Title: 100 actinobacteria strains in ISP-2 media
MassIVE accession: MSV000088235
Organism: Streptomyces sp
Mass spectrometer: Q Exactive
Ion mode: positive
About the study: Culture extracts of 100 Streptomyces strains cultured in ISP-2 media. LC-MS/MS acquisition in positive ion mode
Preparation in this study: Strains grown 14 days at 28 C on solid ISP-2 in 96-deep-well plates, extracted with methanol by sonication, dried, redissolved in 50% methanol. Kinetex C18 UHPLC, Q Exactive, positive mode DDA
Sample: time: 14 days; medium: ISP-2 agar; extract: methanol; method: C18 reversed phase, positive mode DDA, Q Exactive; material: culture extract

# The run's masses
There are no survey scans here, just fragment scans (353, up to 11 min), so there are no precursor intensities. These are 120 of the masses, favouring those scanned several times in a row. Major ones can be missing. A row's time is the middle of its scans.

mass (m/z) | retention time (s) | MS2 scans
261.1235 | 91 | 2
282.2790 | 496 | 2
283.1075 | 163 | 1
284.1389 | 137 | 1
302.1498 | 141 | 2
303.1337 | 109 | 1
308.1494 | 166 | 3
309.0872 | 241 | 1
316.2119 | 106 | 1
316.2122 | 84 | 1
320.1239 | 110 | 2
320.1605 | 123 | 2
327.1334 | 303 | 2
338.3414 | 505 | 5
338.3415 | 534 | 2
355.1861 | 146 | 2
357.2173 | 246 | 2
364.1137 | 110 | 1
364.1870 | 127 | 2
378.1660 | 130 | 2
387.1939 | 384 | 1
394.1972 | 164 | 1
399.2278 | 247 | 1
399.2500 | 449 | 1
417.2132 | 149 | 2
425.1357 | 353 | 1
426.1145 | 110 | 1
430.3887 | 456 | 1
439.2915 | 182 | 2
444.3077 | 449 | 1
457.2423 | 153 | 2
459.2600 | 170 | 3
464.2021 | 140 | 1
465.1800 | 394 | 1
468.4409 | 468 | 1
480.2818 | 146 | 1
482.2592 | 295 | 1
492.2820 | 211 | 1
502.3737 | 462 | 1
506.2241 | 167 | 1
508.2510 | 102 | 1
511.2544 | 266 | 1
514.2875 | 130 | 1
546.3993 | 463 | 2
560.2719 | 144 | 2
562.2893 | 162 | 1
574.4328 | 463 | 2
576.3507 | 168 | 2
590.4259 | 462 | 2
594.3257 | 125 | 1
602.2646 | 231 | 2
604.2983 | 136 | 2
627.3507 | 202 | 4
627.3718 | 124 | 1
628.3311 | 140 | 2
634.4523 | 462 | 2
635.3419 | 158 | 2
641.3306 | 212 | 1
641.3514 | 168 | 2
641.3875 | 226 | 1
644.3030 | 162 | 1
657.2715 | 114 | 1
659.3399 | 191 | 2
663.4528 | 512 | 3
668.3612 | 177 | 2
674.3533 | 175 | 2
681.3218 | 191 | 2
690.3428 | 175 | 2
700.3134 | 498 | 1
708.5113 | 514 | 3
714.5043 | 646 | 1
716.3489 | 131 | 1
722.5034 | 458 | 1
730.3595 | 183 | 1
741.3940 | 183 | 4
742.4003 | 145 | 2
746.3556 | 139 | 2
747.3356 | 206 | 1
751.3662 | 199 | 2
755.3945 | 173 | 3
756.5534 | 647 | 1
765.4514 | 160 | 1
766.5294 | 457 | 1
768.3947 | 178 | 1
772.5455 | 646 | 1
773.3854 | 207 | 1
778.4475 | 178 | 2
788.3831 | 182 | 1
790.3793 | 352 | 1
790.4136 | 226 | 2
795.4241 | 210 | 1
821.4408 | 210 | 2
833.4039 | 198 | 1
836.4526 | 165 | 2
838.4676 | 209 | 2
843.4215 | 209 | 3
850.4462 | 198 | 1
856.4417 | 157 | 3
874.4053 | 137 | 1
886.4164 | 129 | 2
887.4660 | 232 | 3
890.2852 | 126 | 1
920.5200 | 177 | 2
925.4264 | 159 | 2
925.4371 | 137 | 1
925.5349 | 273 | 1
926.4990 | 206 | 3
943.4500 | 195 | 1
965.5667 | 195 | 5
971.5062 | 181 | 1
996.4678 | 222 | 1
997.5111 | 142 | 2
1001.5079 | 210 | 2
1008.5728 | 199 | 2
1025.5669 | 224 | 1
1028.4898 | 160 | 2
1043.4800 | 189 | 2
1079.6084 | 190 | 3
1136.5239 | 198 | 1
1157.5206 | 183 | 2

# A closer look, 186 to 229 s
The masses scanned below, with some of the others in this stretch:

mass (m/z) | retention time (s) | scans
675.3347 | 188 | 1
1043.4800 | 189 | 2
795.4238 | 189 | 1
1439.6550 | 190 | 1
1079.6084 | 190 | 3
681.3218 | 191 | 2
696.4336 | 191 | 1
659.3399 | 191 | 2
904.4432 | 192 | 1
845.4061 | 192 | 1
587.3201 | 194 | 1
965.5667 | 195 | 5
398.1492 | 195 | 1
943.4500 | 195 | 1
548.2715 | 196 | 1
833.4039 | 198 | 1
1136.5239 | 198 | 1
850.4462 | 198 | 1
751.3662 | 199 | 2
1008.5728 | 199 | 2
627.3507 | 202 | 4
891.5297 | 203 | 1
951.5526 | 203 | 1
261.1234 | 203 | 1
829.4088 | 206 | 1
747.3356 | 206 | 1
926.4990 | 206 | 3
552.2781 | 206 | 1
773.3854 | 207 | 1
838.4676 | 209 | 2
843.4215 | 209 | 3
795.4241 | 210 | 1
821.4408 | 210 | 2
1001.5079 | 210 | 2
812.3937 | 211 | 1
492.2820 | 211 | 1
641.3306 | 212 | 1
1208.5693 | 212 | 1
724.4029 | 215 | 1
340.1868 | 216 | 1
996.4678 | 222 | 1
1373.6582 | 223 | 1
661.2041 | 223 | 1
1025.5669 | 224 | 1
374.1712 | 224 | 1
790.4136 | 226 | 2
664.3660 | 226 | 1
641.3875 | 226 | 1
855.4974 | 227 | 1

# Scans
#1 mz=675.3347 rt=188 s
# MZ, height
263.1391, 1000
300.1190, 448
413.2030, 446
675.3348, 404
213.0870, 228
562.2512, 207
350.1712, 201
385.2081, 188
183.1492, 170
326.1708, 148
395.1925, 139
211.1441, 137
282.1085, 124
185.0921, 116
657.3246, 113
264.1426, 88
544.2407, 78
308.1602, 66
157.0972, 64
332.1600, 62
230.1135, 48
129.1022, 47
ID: Likely formula C32H46N6O10 ([M+H]+, ion C32H47N6O10+). Class: Peptidomimetics.
Peaks: 157.0972: C7H13N2O2+; 183.1492: C10H19N2O+; 185.0921: C8H13N2O3+; 211.1441: C11H19N2O2+; 213.0870: C9H13N2O4+; 230.1135: C9H16N3O4+; 263.1391: C14H19N2O3+; 282.1085: C12H16N3O5+; 300.1190: C12H18N3O6+; 308.1602: C15H22N3O4+; 326.1708: C15H24N3O5+; 332.1600: C17H22N3O4+; 350.1712: C17H24N3O5+; 413.2030: C18H29N4O7+; 544.2407: C26H34N5O8+; 562.2512: C26H36N5O9+; 657.3246: C32H45N6O9+; 675.3348: C32H47N6O10+ (precursor)

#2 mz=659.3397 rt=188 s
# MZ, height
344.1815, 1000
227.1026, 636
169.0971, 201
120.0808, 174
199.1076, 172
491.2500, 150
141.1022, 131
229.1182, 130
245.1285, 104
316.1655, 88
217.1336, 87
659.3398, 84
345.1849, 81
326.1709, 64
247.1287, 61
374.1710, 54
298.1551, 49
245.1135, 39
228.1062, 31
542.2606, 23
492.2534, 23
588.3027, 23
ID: Likely formula C32H46N6O9 ([M+H]+, ion C32H47N6O9+). Class: Carboxylic acids and derivatives.
Peaks: 120.0808: C8H10N+; 141.1022: C7H13N2O+; 169.0971: C8H13N2O2+; 199.1076: C9H15N2O3+; 217.1336: C13H17N2O+; 227.1026: C10H15N2O4+; 229.1182: C10H17N2O4+; 245.1285: C14H17N2O2+; 247.1287: C10H19N2O5+; 298.1551: C17H20N3O2+; 316.1655: C17H22N3O3+; 326.1709: C15H24N3O5+; 344.1815: C15H26N3O6+; 374.1710: C19H24N3O5+; 491.2500: C24H35N4O7+; 659.3398: C32H47N6O9+ (precursor)
Ranked candidates for C32H46N6O9 [M+H]+: CC(N)C(=O)N1CCCC1C(=O)NC(Cc1ccccc1)C(=O)N1CCCC1C(=O)NC(CCC(=O)O)C(=O)NC(C(=O)O)C(C)C (in silico) (0.23); something else (0.77)

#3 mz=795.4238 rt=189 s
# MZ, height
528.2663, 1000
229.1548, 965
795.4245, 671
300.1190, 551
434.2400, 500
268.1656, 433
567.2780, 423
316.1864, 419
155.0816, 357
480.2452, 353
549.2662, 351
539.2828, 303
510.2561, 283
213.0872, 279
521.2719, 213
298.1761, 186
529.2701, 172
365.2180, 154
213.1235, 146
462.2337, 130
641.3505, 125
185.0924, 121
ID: Small ions: 155.0816 C7H11N2O2+. No formula scored well. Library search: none.

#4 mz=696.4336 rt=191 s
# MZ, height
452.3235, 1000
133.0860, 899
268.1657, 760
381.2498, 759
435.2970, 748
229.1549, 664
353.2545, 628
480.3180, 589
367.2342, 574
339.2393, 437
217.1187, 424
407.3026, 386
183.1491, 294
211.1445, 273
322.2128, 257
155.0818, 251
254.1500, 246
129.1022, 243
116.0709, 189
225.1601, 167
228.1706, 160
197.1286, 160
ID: Small ions: 133.0860 C6H13O3+, 116.0709 C5H10NO2+. No formula scored well. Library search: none.

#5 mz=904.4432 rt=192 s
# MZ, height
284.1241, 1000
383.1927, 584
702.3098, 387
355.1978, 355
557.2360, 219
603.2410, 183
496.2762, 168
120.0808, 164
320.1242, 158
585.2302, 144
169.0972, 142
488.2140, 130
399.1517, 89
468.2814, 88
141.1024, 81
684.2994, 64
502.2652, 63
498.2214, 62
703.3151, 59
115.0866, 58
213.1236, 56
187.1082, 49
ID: Small ions: 141.1024 C7H13N2O+, 120.0808 C8H10N+, 115.0866 C5H11N2O+. No formula scored well. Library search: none.

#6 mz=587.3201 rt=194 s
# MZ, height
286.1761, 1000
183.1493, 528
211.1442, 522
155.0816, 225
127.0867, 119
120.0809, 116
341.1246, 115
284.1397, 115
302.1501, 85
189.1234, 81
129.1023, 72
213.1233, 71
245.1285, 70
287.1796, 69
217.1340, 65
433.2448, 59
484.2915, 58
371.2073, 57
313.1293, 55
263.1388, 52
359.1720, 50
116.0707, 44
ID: Likely formula C29H42N6O7 ([M+H]+, ion C29H43N6O7+). Class: Polypeptides.
Peaks: 116.0707: C5H10NO2+; 120.0809: C8H10N+; 127.0867: C6H11N2O+; 155.0816: C7H11N2O2+; 183.1493: C10H19N2O+; 189.1234: C8H17N2O3+; 211.1442: C11H19N2O2+; 213.1233: C10H17N2O3+; 217.1340: C13H17N2O+; 245.1285: C14H17N2O2+; 263.1388: C14H19N2O3+; 284.1397: C16H18N3O2+; 286.1761: C13H24N3O4+; 302.1501: C16H20N3O3+; 341.1246: C17H17N4O4+; 359.1720: C18H23N4O4+; 433.2448: C22H33N4O5+; 484.2915: C26H38N5O4+
Ranked candidates for C29H42N6O7 [M+H]+: CC(C)CC(NC(=O)C1CCCN1C(=O)C(Cc1ccccc1)NC(=O)C1CCCN1C(=O)CN)C(=O)NCC(=O)O (in silico) (0.13); CCC(C)C(NC(=O)C1CCCN1C(=O)C(Cc1ccccc1)NC(=O)C1CCCN1C(=O)CN)C(=O)NCC(=O)O (in silico) (0.06); something else (0.81)

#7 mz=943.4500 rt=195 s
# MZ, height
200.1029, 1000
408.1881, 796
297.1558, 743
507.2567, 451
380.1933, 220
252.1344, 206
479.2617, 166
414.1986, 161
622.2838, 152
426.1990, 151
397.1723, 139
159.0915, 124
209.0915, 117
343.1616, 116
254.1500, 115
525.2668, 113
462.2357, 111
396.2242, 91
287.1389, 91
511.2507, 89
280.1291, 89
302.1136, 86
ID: Small ions: 159.0915 C10H11N2+. No formula scored well. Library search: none.

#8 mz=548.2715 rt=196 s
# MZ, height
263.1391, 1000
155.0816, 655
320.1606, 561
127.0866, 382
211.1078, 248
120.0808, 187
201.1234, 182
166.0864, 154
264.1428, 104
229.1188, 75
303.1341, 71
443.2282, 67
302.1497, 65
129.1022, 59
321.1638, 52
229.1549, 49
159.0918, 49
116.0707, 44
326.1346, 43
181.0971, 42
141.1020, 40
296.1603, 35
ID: Likely formula C26H37N5O8 ([M+H]+, ion C26H38N5O8+). Class: Polypeptides.
Peaks: 116.0707: C5H10NO2+; 120.0808: C8H10N+; 127.0866: C6H11N2O+; 155.0816: C7H11N2O2+; 159.0918: C10H11N2+; 166.0864: C9H12NO2+; 181.0971: C9H13N2O2+; 201.1234: C9H17N2O3+; 211.1078: C10H15N2O3+; 229.1188: C10H17N2O4+; 229.1549: C11H21N2O3+; 263.1391: C14H19N2O3+; 302.1497: C16H20N3O3+; 303.1341: C16H19N2O4+; 320.1606: C16H22N3O4+; 326.1346: C14H20N3O6+; 443.2282: C23H31N4O5+

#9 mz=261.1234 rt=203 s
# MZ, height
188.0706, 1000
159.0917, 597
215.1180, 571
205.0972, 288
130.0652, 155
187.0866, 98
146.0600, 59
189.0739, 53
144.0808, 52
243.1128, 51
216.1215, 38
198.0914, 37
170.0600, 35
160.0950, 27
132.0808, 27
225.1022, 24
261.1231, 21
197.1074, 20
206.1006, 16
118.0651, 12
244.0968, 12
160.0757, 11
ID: Ion formula C14H17N2O3+; adduct and structure open. Class: Carboxylic acids and derivatives. May be an in-source fragment.
Peaks: 130.0652: C9H8N+; 144.0808: C10H10N+; 146.0600: C9H8NO+; 159.0917: C10H11N2+; 187.0866: C11H11N2O+; 188.0706: C11H10NO2+; 205.0972: C11H13N2O2+; 215.1180: C13H15N2O+; 243.1128: C14H15N2O2+; 261.1231: C14H17N2O3+ (precursor)

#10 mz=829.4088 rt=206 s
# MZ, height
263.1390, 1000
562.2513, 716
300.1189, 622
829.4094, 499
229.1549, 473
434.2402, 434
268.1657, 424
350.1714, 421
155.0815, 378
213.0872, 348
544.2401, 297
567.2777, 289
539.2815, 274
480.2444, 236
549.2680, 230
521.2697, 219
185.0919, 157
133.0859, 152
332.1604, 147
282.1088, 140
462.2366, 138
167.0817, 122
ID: Small ions: 167.0817 C8H11N2O2+. No formula scored well. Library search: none.

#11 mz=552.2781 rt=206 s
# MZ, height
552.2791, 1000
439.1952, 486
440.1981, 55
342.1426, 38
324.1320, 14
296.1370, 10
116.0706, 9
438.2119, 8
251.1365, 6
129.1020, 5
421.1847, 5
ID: Likely formula C27H39N5O6 ([M+Na]+, ion C27H39N5NaO6+). Class: Polypeptides.
Ranked candidates for C27H39N5O6 [M+Na]+: CCC(C)C(NC(=O)C1CCCN1C(=O)C(Cc1ccccc1)NC(=O)C1CCCN1C(=O)CN)C(=O)O (0.48); CC(C)CC(NC(=O)C1CCCN1C(=O)C(Cc1ccccc1)NC(=O)C1CCCN1C(=O)CN)C(=O)O (0.11); something else (0.41)

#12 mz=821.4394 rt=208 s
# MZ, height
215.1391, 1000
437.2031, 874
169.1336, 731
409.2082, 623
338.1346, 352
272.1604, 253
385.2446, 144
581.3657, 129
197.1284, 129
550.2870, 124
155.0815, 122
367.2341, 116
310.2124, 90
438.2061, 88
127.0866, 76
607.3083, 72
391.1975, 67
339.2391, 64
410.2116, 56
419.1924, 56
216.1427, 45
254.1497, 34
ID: Likely formula C38H60N8O12 ([M+H]+, ion C38H61N8O12+). Class: Polypeptides.
Peaks: 127.0866: C6H11N2O+; 155.0815: C7H11N2O2+; 169.1336: C9H17N2O+; 197.1284: C10H17N2O2+; 215.1391: C10H19N2O3+; 310.2124: C16H28N3O3+
Ranked candidates for C38H60N8O12 [M+H]+: CC(C)CC(NC(=O)C(NC(=O)C1CCCN1C(=O)C(CCC(=O)O)NC(=O)C1CCC(=O)N1)C(C)C)C(=O)NCC(=O)N1CCCC1C(=O)NC(C(=O)O)C(C)C (in silico) (0.20); something else (0.80)

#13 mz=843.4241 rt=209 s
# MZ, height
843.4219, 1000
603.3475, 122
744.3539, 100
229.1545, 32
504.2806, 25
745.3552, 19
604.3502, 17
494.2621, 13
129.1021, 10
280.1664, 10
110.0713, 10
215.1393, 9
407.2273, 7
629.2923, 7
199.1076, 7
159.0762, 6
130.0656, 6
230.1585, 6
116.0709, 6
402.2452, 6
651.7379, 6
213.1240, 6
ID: Appears at about the same time as scan 12, and together they fit one molecule, C38H60N8O12, as [M+H]+ there and [M+Na]+ here. So this ion is probably C38H60N8NaO12+.
Peaks: 110.0713: C5H8N3+; 116.0709: C5H10NO2+; 130.0656: C9H8N+; 159.0762: C6H11N2O3+; 199.1076: C9H15N2O3+; 215.1393: C10H19N2O3+; 229.1545: C11H21N2O3+; 843.4219: C38H60N8NaO12+ (precursor)

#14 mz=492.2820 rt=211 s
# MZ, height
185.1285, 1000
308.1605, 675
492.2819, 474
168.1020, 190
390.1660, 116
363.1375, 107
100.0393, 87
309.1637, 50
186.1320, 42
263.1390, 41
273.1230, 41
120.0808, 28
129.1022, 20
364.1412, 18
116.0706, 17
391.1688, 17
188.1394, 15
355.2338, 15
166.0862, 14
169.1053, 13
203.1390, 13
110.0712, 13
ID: Small ions: 100.0393 C4H6NO2+. No formula scored well. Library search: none.

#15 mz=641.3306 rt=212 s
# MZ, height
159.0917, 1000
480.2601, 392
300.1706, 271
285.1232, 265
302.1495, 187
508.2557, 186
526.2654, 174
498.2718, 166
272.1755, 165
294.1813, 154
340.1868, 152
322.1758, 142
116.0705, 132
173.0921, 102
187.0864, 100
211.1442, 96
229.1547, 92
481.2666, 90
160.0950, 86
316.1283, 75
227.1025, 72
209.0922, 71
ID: Small ions: 173.0921 C7H13N2O3+, 159.0917 C10H11N2+, 116.0705 C5H10NO2+. No formula scored well. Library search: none.

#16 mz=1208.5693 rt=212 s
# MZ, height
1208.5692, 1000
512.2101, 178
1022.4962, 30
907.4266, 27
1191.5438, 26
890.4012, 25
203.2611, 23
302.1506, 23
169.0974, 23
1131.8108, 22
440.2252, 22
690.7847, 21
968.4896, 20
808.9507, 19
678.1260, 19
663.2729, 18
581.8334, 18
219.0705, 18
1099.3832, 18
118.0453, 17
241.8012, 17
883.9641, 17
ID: Ion formula probably C54H86N11O16S2+. Another ion of the same compound would help confirm this.
Peaks: 1191.5438: C54H83N10O16S2+; 1208.5692: C54H86N11O16S2+ (precursor)

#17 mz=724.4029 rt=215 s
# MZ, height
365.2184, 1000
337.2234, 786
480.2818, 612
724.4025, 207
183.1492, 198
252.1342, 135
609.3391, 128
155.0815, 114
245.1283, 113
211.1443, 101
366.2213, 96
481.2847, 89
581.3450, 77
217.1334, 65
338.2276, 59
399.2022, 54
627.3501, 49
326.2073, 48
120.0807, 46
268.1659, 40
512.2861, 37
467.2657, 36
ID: Likely formula C37H53N7O8 ([M+H]+, ion C37H54N7O8+). Class: Polypeptides.
Peaks: 120.0807: C8H10N+; 155.0815: C7H11N2O2+; 183.1492: C10H19N2O+; 211.1443: C11H19N2O2+; 217.1334: C13H17N2O+; 245.1283: C14H17N2O2+; 252.1342: C12H18N3O3+; 268.1659: C13H22N3O3+; 480.2818: C23H38N5O6+; 627.3501: C32H47N6O7+; 724.4025: C37H54N7O8+ (precursor)
Ranked candidates for C37H53N7O8 [M+H]+: CCC(C)C(NC(=O)C1CCCN1C(=O)CNC(=O)C1CCCN1C(=O)C(Cc1ccccc1)NC(=O)C1CCCN1)C(=O)N1CCCC1C(=O)O (in silico) (0.15); CC(C)CC(NC(=O)C1CCCN1C(=O)CNC(=O)C1CCCN1C(=O)C(Cc1ccccc1)NC(=O)C1CCCN1)C(=O)N1CCCC1C(=O)O (in silico) (0.03); something else (0.82)

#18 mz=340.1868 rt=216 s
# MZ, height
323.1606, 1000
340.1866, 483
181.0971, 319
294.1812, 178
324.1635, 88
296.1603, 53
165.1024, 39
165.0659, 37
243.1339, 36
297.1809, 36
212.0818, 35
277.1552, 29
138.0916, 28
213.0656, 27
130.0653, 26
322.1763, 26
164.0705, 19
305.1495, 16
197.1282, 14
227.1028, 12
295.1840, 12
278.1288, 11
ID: Ion formula C16H26N3O5+; adduct and structure open.
Peaks: 181.0971: C9H13N2O2+; 294.1812: C15H24N3O3+; 296.1603: C14H22N3O4+; 323.1606: C16H23N2O5+; 340.1866: C16H26N3O5+ (precursor)

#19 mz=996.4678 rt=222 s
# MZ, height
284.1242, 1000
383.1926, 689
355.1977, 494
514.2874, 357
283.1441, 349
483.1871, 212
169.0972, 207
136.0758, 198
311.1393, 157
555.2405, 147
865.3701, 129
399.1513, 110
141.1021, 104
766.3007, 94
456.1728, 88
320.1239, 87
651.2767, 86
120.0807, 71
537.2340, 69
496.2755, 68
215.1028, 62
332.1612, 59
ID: Small ions: 136.0758 C8H10NO+, 120.0807 C8H10N+. No formula scored well. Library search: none.

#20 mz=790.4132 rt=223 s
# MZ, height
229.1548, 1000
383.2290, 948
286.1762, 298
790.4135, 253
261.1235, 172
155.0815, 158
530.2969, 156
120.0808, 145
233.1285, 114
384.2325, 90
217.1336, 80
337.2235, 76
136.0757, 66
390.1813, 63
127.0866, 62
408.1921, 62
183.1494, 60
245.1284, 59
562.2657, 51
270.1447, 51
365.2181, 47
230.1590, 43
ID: Likely CCC(C)C(NC(=O)C1CCCN1C(=O)CNC(=O)C1CCCN1C(=O)C(Cc1ccccc1)NC(=O)C1CCCN1C(=O)C(N)Cc1ccc(O)cc1)C(=O)O or a close isomer (C41H55N7O9, [M+H]+).
Peaks: 120.0808: C8H10N+; 127.0866: C6H11N2O+; 136.0757: C8H10NO+; 155.0815: C7H11N2O2+; 183.1494: C10H19N2O+; 217.1336: C13H17N2O+; 229.1548: C11H21N2O3+; 233.1285: C13H17N2O2+; 245.1284: C14H17N2O2+; 261.1235: C14H17N2O3+; 390.1813: C23H24N3O3+; 530.2969: C27H40N5O6+; 562.2657: C30H36N5O6+; 790.4135: C41H56N7O9+ (precursor)

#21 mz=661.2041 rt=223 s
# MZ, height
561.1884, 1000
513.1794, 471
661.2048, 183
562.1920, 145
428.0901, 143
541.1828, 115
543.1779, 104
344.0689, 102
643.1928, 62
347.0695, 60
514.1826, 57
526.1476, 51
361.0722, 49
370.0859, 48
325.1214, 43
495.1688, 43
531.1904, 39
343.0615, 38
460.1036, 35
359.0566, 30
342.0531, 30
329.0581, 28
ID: Tentative formulas, best first: C34H33N2O12+, score 0.17. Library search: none.

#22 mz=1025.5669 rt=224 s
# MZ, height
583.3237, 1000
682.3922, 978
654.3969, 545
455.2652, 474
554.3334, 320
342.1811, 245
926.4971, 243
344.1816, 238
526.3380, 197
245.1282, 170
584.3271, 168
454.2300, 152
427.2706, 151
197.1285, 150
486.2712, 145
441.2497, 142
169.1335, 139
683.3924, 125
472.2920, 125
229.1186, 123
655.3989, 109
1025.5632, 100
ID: Ion formula probably C50H77N10O13+.
Peaks: 169.1335: C9H17N2O+; 197.1285: C10H17N2O2+; 245.1282: C14H17N2O2+; 342.1811: C19H24N3O3+; 926.4971: C45H68N9O12+; 1025.5632: C50H77N10O13+ (precursor)

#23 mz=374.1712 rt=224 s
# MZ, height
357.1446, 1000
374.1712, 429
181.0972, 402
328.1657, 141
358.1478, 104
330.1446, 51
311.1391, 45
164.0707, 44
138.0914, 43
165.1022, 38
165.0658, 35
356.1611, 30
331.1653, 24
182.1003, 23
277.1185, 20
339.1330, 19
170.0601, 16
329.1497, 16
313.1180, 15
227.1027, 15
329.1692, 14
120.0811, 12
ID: Ion formula C19H24N3O5+; adduct and structure open.
Peaks: 138.0914: C8H12NO+; 164.0707: C9H10NO2+; 181.0972: C9H13N2O2+; 311.1391: C18H19N2O3+; 328.1657: C18H22N3O3+; 330.1446: C17H20N3O4+; 357.1446: C19H21N2O5+; 374.1712: C19H24N3O5+ (precursor)

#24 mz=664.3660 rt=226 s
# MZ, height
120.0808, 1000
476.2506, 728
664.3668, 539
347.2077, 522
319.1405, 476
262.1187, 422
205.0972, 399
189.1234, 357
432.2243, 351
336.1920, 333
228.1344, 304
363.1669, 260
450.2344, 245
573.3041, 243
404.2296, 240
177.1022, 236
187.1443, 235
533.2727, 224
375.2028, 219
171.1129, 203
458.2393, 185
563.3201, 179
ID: Ion formula probably C31H50N7O9+.
Peaks: 120.0808: C8H10N+; 171.1129: C8H15N2O2+; 177.1022: C10H13N2O+; 187.1443: C9H19N2O2+; 189.1234: C8H17N2O3+; 205.0972: C11H13N2O2+; 228.1344: C10H18N3O3+; 262.1187: C13H16N3O3+; 450.2344: C21H32N5O6+; 476.2506: C23H34N5O6+; 563.3201: C27H43N6O7+; 573.3041: C28H41N6O7+; 664.3668: C31H50N7O9+ (precursor)

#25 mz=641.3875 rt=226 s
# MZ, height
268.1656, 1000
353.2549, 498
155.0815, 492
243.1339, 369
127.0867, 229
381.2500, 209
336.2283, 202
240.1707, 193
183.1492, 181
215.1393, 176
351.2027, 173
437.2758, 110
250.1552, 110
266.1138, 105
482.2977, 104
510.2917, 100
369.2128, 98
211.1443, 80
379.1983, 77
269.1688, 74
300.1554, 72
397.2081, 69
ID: Likely formula C30H52N6O9 ([M+H]+, ion C30H53N6O9+).
Peaks: 127.0867: C6H11N2O+; 155.0815: C7H11N2O2+; 183.1492: C10H19N2O+; 211.1443: C11H19N2O2+; 215.1393: C10H19N2O3+; 240.1707: C12H22N3O2+; 243.1339: C11H19N2O4+; 250.1552: C13H20N3O2+; 266.1138: C12H16N3O4+; 268.1656: C13H22N3O3+; 300.1554: C13H22N3O5+; 336.2283: C18H30N3O3+; 397.2081: C18H29N4O6+; 482.2977: C23H40N5O6+; 510.2917: C24H40N5O7+
Ranked candidates for C30H52N6O9 [M+H]+: CC(C)CC(NC(=O)C(CCC(=O)O)NC(=O)C(CC(C)C)NC(=O)CNC(=O)C(CC(C)C)NC(=O)C1CCCN1)C(=O)O (in silico) (0.11); something else (0.89)

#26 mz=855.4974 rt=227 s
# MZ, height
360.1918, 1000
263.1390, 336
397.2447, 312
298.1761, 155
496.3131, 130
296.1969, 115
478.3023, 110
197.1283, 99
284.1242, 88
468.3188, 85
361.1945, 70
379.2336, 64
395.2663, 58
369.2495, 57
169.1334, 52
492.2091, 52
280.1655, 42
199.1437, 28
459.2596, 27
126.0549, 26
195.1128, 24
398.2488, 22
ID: Tentatively CC(C)C(NC(=O)C(NC(=O)C1CCCN1C(=O)C(N)C(C)O)C(C)C)C(=O)NC(C(=O)N1CCCC1C(=O)N1CCCC1C(=O)NC(Cc1ccccc1)C(=O)O)C(C)C or a related isomer (C43H66N8O10, [M+H]+). Class: Polypeptides.
Peaks: 169.1334: C9H17N2O+; 197.1283: C10H17N2O2+; 263.1390: C14H19N2O3+; 280.1655: C14H22N3O3+; 296.1969: C15H26N3O3+; 492.2091: C22H30N5O8+

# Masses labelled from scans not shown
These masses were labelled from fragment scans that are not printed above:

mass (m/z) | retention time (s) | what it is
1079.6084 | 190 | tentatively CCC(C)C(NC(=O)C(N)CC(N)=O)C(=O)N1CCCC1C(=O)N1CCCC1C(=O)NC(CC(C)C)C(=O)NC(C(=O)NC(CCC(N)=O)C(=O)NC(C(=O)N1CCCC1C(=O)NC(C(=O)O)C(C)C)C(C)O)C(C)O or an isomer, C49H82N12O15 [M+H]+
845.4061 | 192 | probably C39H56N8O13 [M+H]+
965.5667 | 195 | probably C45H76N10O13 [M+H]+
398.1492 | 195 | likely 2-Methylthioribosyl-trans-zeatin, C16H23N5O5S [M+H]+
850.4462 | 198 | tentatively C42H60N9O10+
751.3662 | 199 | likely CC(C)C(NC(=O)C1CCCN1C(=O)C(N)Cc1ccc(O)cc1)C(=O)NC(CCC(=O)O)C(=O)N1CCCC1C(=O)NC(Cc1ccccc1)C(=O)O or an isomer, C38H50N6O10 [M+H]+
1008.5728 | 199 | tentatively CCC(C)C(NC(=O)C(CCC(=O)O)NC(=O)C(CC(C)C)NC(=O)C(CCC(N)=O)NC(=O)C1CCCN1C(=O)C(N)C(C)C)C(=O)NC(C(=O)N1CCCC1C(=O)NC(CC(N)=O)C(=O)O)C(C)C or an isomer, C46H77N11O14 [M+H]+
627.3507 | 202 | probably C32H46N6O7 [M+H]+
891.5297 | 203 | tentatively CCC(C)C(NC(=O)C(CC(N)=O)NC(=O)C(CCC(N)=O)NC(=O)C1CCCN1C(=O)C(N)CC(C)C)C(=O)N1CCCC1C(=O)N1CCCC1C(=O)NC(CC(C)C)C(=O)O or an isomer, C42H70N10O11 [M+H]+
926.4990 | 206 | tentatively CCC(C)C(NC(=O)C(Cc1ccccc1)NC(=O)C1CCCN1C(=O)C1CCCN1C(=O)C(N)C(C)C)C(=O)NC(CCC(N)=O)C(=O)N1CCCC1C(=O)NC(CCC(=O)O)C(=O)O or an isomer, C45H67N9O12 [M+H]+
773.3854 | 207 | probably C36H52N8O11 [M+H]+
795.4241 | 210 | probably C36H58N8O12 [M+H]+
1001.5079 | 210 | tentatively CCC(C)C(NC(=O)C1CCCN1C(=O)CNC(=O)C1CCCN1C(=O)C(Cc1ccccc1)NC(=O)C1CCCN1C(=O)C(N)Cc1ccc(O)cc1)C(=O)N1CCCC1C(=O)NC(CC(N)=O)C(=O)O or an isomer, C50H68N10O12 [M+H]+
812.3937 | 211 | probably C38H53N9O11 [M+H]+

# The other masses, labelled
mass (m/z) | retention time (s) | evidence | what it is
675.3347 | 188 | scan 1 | probably C32H46N6O10 [M+H]+
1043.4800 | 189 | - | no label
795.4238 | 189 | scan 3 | no label
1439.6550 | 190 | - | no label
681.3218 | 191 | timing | probably [M+Na]+ of the molecule that gives 659.3399 (C32H46N6O9)
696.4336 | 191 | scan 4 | no label
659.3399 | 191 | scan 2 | probably C32H46N6O9 [M+H]+
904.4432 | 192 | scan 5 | no label
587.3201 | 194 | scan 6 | probably C29H42N6O7 [M+H]+
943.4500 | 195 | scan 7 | no label
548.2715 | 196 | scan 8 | probably C26H37N5O8 [M+H]+
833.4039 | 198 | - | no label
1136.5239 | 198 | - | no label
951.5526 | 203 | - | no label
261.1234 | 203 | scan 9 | C14H17N2O3+
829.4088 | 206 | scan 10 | no label
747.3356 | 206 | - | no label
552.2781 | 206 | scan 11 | probably C27H39N5O6 [M+Na]+
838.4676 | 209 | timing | probably [M+NH4]+ of the molecule that gives 821.4408 (C38H60N8O12)
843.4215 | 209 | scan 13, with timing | probably [M+Na]+ of the molecule that gives 821.4408 (C38H60N8O12)
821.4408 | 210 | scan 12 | probably C38H60N8O12 [M+H]+
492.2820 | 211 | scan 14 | no label
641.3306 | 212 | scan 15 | no label
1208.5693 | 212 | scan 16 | tentatively C54H86N11O16S2+
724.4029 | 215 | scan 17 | probably C37H53N7O8 [M+H]+
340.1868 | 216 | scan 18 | C16H26N3O5+
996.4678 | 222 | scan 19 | no label
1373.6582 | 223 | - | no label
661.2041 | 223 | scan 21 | no label
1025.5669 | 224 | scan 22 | tentatively C50H77N10O13+
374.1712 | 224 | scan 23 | C19H24N3O5+
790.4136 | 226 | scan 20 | likely CCC(C)C(NC(=O)C1CCCN1C(=O)CNC(=O)C1CCCN1C(=O)C(Cc1ccccc1)NC(=O)C1CCCN1C(=O)C(N)Cc1ccc(O)cc1)C(=O)O or an isomer, C41H55N7O9 [M+H]+
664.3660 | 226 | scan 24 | tentatively C31H50N7O9+
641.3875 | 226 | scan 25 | probably C30H52N6O9 [M+H]+
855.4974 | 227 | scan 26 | tentatively CC(C)C(NC(=O)C(NC(=O)C1CCCN1C(=O)C(N)C(C)O)C(C)C)C(=O)NC(C(=O)N1CCCC1C(=O)N1CCCC1C(=O)NC(Cc1ccccc1)C(=O)O)C(C)C or an isomer, C43H66N8O10 [M+H]+

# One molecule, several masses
- At 191 s, 2 masses probably come from one molecule, C32H46N6O9: 659.3399 [M+H]+ and 681.3218 [M+Na]+.
- At 210 s, 3 masses probably come from one molecule, C38H60N8O12: 821.4408 [M+H]+, 843.4215 [M+Na]+ and 838.4676 [M+NH4]+.